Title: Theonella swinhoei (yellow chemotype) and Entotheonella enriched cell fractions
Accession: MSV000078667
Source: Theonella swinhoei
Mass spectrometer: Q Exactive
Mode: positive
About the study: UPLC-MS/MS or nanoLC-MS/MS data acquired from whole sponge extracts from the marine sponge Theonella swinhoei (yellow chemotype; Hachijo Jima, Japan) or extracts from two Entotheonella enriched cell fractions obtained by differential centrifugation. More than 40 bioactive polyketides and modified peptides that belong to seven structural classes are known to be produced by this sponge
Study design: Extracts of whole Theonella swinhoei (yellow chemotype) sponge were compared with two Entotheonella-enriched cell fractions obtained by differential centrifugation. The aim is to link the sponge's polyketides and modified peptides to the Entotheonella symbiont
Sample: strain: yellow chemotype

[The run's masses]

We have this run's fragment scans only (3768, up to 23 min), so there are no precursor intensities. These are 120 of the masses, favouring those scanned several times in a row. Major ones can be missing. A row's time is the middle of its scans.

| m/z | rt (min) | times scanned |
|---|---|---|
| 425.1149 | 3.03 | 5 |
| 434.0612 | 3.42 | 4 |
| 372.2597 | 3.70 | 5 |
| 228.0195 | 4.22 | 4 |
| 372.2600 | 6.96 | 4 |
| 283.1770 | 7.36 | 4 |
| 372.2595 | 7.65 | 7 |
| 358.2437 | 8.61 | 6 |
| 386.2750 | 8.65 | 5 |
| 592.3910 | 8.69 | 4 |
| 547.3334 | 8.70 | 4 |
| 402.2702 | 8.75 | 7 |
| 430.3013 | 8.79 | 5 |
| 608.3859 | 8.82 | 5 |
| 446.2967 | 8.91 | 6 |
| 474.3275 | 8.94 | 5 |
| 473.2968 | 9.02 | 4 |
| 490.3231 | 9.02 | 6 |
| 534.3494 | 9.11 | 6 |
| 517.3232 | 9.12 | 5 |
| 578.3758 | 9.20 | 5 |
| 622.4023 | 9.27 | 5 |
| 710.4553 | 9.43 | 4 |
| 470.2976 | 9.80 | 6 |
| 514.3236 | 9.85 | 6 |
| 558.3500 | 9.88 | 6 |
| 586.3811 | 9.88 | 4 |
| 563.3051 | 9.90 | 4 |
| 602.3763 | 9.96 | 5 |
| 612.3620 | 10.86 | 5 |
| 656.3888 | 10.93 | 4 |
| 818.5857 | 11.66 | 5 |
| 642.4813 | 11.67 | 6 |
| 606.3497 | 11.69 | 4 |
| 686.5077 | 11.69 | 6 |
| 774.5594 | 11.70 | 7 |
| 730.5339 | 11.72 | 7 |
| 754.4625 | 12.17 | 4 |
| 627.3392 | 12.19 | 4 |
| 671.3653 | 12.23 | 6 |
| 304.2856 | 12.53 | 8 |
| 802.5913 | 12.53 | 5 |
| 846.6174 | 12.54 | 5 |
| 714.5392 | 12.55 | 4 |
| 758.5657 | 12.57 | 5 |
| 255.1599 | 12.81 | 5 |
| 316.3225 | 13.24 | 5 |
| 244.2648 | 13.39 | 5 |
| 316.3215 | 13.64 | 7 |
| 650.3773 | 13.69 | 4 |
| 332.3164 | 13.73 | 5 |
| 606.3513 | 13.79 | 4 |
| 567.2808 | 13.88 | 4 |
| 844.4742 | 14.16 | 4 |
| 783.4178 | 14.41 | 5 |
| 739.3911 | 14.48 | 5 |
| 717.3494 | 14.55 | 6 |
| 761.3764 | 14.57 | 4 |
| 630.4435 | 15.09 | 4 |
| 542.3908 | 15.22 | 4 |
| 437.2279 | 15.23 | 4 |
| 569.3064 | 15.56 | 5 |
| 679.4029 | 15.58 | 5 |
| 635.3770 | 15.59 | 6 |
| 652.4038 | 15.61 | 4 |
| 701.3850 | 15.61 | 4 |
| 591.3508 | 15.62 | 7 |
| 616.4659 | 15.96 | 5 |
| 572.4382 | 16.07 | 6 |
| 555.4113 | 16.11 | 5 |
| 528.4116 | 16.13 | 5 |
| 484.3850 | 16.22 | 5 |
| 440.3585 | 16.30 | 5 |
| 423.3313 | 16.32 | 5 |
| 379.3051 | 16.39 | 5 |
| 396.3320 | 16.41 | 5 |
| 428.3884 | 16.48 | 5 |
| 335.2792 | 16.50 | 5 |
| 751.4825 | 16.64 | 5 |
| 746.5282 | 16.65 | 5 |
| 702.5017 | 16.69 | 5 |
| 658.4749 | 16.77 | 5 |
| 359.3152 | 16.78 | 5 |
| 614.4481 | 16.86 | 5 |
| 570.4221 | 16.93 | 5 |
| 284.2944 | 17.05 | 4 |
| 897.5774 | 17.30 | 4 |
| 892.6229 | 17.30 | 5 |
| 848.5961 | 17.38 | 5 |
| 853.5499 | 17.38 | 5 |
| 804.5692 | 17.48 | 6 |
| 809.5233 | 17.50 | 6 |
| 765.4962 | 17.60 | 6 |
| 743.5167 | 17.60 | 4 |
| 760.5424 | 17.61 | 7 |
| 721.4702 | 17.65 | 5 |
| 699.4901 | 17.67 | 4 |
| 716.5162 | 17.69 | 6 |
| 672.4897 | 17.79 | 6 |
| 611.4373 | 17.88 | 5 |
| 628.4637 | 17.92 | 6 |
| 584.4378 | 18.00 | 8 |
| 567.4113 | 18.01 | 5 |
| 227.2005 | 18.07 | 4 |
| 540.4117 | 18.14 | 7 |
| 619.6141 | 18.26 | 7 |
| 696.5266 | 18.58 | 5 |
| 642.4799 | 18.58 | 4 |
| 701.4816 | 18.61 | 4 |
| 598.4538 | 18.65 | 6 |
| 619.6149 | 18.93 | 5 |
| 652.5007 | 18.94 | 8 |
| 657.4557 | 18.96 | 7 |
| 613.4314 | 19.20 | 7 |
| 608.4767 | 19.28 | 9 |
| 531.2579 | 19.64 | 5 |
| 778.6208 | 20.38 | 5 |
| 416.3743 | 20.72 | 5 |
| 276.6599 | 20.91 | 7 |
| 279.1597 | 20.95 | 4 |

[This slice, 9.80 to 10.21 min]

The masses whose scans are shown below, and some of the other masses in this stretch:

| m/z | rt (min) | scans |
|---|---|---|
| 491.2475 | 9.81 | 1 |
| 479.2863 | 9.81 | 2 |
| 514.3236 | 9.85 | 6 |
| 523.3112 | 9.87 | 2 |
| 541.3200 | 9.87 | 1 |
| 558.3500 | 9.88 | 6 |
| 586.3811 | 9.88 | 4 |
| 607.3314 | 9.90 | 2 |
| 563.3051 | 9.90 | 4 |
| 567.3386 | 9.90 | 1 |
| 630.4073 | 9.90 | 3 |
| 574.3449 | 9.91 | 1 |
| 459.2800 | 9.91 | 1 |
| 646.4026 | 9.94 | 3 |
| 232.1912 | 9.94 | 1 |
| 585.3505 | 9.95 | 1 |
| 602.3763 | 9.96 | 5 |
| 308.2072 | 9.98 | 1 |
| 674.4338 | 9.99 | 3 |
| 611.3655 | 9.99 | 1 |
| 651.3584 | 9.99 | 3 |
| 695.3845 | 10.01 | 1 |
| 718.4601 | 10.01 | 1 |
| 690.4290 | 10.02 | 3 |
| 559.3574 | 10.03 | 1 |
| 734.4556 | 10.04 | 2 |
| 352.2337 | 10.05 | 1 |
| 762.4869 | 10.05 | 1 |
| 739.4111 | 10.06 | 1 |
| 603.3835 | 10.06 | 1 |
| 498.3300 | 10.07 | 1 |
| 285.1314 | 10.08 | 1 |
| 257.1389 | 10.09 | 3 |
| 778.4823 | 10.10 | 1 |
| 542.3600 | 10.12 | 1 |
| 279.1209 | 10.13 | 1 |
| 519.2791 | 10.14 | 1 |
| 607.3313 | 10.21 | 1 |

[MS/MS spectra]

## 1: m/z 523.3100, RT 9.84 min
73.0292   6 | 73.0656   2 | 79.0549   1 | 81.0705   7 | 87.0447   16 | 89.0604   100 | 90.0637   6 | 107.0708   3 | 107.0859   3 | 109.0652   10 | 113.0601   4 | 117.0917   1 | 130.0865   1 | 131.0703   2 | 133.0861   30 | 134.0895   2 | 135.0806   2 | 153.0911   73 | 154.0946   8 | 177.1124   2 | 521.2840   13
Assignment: Small ions: 109.0652 C7H9O+, 89.0604 C4H9O2+, 87.0447 C4H7O2+, 81.0705 C6H9+, 73.0292 C3H5O2+. Ranked ion formulas (unconfirmed): C29H47O6S+ 0.25; C25H47O11+ 0.13.

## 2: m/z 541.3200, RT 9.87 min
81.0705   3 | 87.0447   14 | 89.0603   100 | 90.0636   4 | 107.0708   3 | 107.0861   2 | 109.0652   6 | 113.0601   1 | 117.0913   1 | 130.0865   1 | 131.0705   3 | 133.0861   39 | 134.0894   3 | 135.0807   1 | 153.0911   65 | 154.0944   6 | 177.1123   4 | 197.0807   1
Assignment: Small ions: 109.0652 C7H9O+, 89.0603 C4H9O2+, 87.0447 C4H7O2+.

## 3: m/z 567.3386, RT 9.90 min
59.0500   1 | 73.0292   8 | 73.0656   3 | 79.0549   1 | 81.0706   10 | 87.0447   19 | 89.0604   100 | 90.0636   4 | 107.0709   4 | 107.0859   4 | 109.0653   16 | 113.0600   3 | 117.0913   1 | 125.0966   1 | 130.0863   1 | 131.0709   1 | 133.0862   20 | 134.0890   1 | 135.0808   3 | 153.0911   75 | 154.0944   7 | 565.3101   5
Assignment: Ranked ion formulas (unconfirmed): C27H51O12+ 0.82. The first would be C27H50O12 as [M+H]+. Under C27H51O12+: assigned ions: 153.0911 C9H13O2+, 109.0653 C7H9O+, 107.0709 C4H11O3+, 89.0604 C4H9O2+, 87.0447 C4H7O2+, 81.0706 C6H9+, 73.0292 C3H5O2+.

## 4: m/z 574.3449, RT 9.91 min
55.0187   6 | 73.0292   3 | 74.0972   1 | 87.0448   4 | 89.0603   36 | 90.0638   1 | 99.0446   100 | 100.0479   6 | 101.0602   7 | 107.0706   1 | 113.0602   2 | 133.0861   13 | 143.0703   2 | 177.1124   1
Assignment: [M+NH4]+ of C25H48O13, probably C=CC(=O)OCCOCCOCCOCCOCCOCCOCCOCCOCCOCCOCCO. (p = 0.73). Likely class: Carboxylic acids and derivatives.
Annotated peaks:
55.0187 C3H3O+
89.0603 C4H9O2+
99.0446 C5H7O2+
101.0602 C5H9O2+
Candidates for C25H48O13 [M+NH4]+, with the chance of each:
C=CC(=O)OCCOCCOCCOCCOCCOCCOCCOCCOCCOCCOCCO, p=0.73
none of these, p=0.27

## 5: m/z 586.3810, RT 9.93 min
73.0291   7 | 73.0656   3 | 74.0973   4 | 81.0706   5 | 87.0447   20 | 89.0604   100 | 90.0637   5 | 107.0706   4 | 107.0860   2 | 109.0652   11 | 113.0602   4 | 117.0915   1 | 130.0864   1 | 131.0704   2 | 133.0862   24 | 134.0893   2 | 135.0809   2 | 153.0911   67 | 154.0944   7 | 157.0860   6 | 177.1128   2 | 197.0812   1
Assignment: Best ion formula, uncertain: C27H56NO12+. This spectrum alone may not be enough to confirm it. (p = 0.72).
Annotated peaks:
73.0291 C3H5O2+
81.0706 C6H9+
87.0447 C4H7O2+
89.0604 C4H9O2+
107.0706 C4H11O3+
109.0652 C7H9O+
113.0602 C6H9O2+
153.0911 C9H13O2+
157.0860 C8H13O3+

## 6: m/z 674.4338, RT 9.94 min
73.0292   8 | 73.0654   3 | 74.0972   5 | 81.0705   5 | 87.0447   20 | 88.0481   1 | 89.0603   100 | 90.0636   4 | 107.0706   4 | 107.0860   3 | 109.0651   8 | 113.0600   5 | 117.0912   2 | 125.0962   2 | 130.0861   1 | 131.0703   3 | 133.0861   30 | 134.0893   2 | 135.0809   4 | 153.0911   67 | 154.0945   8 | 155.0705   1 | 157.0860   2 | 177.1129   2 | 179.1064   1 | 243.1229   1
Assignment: Best ion formula, uncertain: C31H64NO14+. (p = 0.58).
Annotated peaks:
73.0292 C3H5O2+
74.0972 C4H12N+
81.0705 C6H9+
87.0447 C4H7O2+
89.0603 C4H9O2+
109.0651 C7H9O+
113.0600 C6H9O2+
153.0911 C9H13O2+

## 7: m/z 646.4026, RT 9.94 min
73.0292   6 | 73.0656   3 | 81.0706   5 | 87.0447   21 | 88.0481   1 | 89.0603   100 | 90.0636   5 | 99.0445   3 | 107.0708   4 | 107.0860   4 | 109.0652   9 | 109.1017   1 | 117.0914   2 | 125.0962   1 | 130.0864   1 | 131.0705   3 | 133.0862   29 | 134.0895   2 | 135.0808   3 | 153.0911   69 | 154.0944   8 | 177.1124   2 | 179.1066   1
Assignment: Best ion formula, uncertain: C29H60NO14+. This spectrum alone may not be enough to confirm it. (p = 0.59).
Annotated peaks:
73.0292 C3H5O2+
81.0706 C6H9+
87.0447 C4H7O2+
89.0603 C4H9O2+
109.0652 C7H9O+
153.0911 C9H13O2+

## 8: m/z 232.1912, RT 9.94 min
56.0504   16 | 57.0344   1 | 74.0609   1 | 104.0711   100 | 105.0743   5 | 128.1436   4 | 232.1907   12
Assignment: Ion formula C12H26NO3+; adduct and structure open. (p = 0.94). Likely class: Carboxylic acids and derivatives.
Annotated peaks:
56.0504 C3H6N+ (C9H20O3 lost)
104.0711 C4H10NO2+ (C8H16O lost)
232.1907 precursor

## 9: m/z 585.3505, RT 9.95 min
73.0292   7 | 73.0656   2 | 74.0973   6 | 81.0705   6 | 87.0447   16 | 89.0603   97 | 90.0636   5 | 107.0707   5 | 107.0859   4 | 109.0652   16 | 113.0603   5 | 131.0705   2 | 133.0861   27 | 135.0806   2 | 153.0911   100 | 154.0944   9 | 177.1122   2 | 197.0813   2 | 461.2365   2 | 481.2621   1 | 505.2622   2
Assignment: Small ions: 113.0603 C6H9O2+, 109.0652 C7H9O+, 89.0603 C4H9O2+, 87.0447 C4H7O2+, 81.0705 C6H9+, 74.0973 C4H12N+, 73.0292 C3H5O2+. Ranked ion formulas (unconfirmed): C28H49N4O9+ 0.10.

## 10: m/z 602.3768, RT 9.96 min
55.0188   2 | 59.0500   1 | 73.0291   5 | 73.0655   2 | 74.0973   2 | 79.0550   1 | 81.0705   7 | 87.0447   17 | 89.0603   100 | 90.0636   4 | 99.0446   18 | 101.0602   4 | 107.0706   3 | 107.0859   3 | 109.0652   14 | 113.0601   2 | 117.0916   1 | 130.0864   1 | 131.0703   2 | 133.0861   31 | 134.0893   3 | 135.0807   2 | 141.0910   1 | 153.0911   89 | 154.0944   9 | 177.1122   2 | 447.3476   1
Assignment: Small ions: 109.0652 C7H9O+, 99.0446 C5H7O2+, 89.0603 C4H9O2+, 87.0447 C4H7O2+, 81.0705 C6H9+. Ranked ion formulas (unconfirmed): C27H56NO13+ 0.40.

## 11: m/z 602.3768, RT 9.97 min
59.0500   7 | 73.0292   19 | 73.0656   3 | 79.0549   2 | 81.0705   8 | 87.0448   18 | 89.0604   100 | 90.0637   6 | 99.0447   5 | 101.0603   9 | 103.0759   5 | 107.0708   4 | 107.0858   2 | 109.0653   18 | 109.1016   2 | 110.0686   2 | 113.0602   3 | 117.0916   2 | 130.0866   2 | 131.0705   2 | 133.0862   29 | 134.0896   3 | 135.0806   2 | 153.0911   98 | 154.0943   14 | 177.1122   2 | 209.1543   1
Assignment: Small ions: 109.0653 C7H9O+, 101.0603 C5H9O2+, 89.0604 C4H9O2+, 87.0448 C4H7O2+, 81.0705 C6H9+, 73.0292 C3H5O2+, 59.0500 C3H7O+. Ranked ion formulas (unconfirmed): C27H56NO13+ 0.43.

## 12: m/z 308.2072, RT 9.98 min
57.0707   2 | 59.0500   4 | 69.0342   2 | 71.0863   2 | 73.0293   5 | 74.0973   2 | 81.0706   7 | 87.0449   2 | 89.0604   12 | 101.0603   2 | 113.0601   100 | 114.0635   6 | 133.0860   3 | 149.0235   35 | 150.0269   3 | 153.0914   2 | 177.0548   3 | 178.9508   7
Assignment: Best ion formula, uncertain: C14H30NO6+. (p = 0.77).
Annotated peaks:
73.0293 C3H5O2+
81.0706 C6H9+
89.0604 C4H9O2+
113.0601 C6H9O2+
Candidates for C14H26O6 [M+NH4]+, with the chance of each:
C=C(C)C(=O)OCCOCCOCCOCCOCC, p=0.17
none of these, p=0.83

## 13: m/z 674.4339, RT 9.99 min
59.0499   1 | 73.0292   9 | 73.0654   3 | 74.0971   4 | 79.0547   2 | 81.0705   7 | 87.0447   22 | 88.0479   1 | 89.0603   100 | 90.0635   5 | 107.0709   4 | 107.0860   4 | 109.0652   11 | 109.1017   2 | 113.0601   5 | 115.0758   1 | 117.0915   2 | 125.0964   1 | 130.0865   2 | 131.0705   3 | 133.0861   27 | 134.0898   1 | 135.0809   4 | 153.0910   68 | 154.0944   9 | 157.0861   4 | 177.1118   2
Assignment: Small ions: 109.0652 C7H9O+, 89.0603 C4H9O2+, 87.0447 C4H7O2+, 81.0705 C6H9+, 73.0292 C3H5O2+. Ranked ion formulas (unconfirmed): C31H64NO14+ 0.37.

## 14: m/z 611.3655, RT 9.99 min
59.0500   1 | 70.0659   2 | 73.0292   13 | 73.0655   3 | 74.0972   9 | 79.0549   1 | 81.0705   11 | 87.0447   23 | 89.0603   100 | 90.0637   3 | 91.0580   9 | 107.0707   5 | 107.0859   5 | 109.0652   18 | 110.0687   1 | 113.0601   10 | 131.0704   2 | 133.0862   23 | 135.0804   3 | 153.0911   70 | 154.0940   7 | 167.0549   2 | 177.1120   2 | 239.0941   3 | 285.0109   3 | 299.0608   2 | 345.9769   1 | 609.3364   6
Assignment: Small ions: 113.0601 C6H9O2+, 109.0652 C7H9O+, 89.0603 C4H9O2+, 87.0447 C4H7O2+, 81.0705 C6H9+, 74.0972 C4H12N+, 73.0292 C3H5O2+. Ranked ion formulas (unconfirmed): C30H51N4O9+ 0.09.

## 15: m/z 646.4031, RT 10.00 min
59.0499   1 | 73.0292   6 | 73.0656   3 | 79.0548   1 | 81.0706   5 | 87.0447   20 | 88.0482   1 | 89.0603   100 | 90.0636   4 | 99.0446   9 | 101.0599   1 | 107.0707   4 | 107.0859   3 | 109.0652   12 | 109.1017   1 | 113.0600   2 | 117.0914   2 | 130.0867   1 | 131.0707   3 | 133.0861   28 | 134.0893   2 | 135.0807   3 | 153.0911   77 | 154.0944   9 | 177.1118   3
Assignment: Best ion formula, uncertain: C29H60NO14+. This spectrum alone may not be enough to confirm it. (p = 0.55).
Annotated peaks:
73.0292 C3H5O2+
81.0706 C6H9+
87.0447 C4H7O2+
89.0603 C4H9O2+
99.0446 C5H7O2+
107.0707 C4H11O3+
109.0652 C7H9O+
153.0911 C9H13O2+

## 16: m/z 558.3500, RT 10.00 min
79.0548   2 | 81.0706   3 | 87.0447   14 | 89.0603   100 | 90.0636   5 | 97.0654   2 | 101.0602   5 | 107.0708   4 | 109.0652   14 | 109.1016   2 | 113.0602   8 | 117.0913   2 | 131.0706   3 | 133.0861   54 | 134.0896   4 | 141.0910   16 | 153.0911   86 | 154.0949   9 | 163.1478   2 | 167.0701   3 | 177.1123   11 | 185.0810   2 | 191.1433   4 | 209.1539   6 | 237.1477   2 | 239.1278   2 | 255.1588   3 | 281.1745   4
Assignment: Ranked ion formulas (unconfirmed): C25H52NO12+ 0.59. The first would be C25H48O12 as [M+NH4]+. Under C25H52NO12+: fragments: 209.1539 C13H21O2+, 177.1123 C8H17O4+, 153.0911 C9H13O2+, 141.0910 C8H13O2+, 113.0602 C6H9O2+, 109.0652 C7H9O+, 101.0602 C5H9O2+, 89.0603 C4H9O2+, 87.0447 C4H7O2+.

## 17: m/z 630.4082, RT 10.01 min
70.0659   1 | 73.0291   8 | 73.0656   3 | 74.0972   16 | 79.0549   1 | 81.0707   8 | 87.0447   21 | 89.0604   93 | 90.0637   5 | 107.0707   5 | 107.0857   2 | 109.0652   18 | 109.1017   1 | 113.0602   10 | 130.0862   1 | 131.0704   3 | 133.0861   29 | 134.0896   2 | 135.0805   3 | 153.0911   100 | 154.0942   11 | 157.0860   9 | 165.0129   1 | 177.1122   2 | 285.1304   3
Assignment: Small ions: 113.0602 C6H9O2+, 109.0652 C7H9O+, 107.0707 C4H11O3+, 89.0604 C4H9O2+, 87.0447 C4H7O2+, 81.0707 C6H9+, 74.0972 C4H12N+, 73.0291 C3H5O2+.

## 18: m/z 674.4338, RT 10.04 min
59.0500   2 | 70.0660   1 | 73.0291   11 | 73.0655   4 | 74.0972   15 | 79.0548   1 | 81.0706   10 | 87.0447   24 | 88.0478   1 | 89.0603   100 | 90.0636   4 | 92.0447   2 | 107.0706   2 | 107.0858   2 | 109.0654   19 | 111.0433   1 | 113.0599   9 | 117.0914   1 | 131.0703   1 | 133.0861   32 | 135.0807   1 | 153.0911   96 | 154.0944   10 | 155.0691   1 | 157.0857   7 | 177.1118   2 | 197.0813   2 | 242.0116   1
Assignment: Ranked ion formulas (unconfirmed): C31H64NO14+ 0.55. Under C31H64NO14+: fragment formulas: 157.0857 C8H13O3+, 153.0911 C9H13O2+, 113.0599 C6H9O2+, 109.0654 C7H9O+, 89.0603 C4H9O2+, 87.0447 C4H7O2+, 81.0706 C6H9+, 73.0655 C4H9O+, 73.0291 C3H5O2+.

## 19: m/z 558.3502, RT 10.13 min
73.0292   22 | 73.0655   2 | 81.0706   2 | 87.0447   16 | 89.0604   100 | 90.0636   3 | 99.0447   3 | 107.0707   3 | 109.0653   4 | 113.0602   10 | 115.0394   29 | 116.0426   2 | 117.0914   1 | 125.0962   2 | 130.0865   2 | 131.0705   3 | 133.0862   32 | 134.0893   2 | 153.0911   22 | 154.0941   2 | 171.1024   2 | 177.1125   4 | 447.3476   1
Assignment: Ranked ion formulas (unconfirmed): C25H52NO12+ 0.57. The first would be C25H48O12 as [M+NH4]+. Under C25H52NO12+: assigned product ions: 153.0911 C9H13O2+, 115.0394 C5H7O3+, 113.0602 C6H9O2+, 109.0653 C7H9O+, 89.0604 C4H9O2+, 87.0447 C4H7O2+, 73.0292 C3H5O2+.

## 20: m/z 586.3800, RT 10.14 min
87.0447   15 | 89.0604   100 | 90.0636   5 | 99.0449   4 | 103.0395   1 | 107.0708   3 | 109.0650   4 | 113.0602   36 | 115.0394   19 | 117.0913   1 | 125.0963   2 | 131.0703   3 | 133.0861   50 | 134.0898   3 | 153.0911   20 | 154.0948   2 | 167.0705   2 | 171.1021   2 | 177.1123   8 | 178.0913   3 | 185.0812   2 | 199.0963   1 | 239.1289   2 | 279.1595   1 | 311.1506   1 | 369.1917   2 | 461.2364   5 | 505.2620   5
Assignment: Best ion formula, uncertain: C27H56NO12+. This spectrum alone may not be enough to confirm it. (p = 0.68).
Annotated peaks:
87.0447 C4H7O2+
89.0604 C4H9O2+
99.0449 C5H7O2+
109.0650 C7H9O+
113.0602 C6H9O2+
115.0394 C5H7O3+
153.0911 C9H13O2+
177.1123 C8H17O4+

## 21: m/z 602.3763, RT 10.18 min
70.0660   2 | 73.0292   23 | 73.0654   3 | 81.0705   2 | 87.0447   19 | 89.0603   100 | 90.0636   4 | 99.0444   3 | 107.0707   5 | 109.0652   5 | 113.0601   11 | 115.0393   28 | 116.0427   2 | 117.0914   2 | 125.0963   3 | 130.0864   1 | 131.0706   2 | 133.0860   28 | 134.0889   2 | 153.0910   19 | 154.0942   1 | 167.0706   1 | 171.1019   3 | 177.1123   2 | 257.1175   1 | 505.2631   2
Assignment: Small ions: 115.0393 C5H7O3+, 113.0601 C6H9O2+, 89.0603 C4H9O2+, 87.0447 C4H7O2+, 73.0292 C3H5O2+. Ranked ion formulas (unconfirmed): C27H56NO13+ 0.48.

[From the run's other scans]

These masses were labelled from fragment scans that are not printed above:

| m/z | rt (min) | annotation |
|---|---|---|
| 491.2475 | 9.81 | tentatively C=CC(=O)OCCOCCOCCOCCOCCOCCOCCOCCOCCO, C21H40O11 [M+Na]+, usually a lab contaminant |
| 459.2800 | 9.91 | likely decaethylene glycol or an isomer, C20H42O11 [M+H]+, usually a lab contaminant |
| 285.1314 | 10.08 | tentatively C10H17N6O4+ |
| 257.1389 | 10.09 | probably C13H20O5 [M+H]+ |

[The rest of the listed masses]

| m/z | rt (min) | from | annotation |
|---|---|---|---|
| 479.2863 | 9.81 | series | likely an ethoxylated polymer, one of a series 44.026 Da apart in neutral mass |
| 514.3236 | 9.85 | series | likely an ethoxylated polymer, one of a series 44.026 Da apart in neutral mass |
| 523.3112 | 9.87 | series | likely an ethoxylated polymer, one of a series 44.026 Da apart in neutral mass |
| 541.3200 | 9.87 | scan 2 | unlabelled |
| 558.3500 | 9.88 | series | likely an ethoxylated polymer, one of a series 44.026 Da apart in neutral mass |
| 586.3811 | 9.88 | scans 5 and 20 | tentatively C27H56NO12+, in a PEG-type series, so probably a contaminant |
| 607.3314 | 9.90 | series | likely an ethoxylated polymer, one of a series 44.026 Da apart in neutral mass |
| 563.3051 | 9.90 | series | likely an ethoxylated polymer, one of a series 44.026 Da apart in neutral mass |
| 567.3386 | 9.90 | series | likely an ethoxylated polymer, one of a series 44.026 Da apart in neutral mass |
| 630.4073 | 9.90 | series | likely an ethoxylated polymer, one of a series 44.026 Da apart in neutral mass |
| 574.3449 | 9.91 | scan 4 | likely C=CC(=O)OCCOCCOCCOCCOCCOCCOCCOCCOCCOCCOCCO, C25H48O13 [M+NH4]+, usually a lab contaminant |
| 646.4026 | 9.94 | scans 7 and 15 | tentatively C29H60NO14+, in a PEG-type series, so probably a contaminant |
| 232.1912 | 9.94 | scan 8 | C12H26NO3+ |
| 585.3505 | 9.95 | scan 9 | unlabelled |
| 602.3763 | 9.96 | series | likely an ethoxylated polymer, one of a series 44.026 Da apart in neutral mass |
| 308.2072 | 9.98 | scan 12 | tentatively C14H30NO6+ |
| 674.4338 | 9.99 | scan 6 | tentatively C31H64NO14+, in a PEG-type series, so probably a contaminant |
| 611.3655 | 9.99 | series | likely an ethoxylated polymer, one of a series 44.026 Da apart in neutral mass |
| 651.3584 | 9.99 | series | likely an ethoxylated polymer, one of a series 44.026 Da apart in neutral mass |
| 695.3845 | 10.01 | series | likely an ethoxylated polymer, one of a series 44.026 Da apart in neutral mass |
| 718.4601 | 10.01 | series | likely an ethoxylated polymer, one of a series 44.026 Da apart in neutral mass |
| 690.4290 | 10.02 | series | likely an ethoxylated polymer, one of a series 44.026 Da apart in neutral mass |
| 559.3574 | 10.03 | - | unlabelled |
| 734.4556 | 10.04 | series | likely an ethoxylated polymer, one of a series 44.026 Da apart in neutral mass |
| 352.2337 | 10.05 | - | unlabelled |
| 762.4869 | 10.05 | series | likely an ethoxylated polymer, one of a series 44.026 Da apart in neutral mass |
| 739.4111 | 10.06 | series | likely an ethoxylated polymer, one of a series 44.026 Da apart in neutral mass |
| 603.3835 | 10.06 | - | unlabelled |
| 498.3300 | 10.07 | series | likely an ethoxylated polymer, one of a series 44.026 Da apart in neutral mass |
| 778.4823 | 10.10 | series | likely an ethoxylated polymer, one of a series 44.026 Da apart in neutral mass |
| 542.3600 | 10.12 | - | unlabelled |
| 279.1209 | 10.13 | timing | probably [M+Na]+ of the molecule that gives 257.1389 (C13H20O5) |
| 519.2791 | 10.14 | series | likely an ethoxylated polymer, one of a series 44.026 Da apart in neutral mass |
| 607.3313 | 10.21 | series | likely an ethoxylated polymer, one of a series 44.026 Da apart in neutral mass |

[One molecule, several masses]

- At 10.09 min, 2 masses probably come from one molecule, C13H20O5: 257.1389 [M+H]+ and 279.1209 [M+Na]+.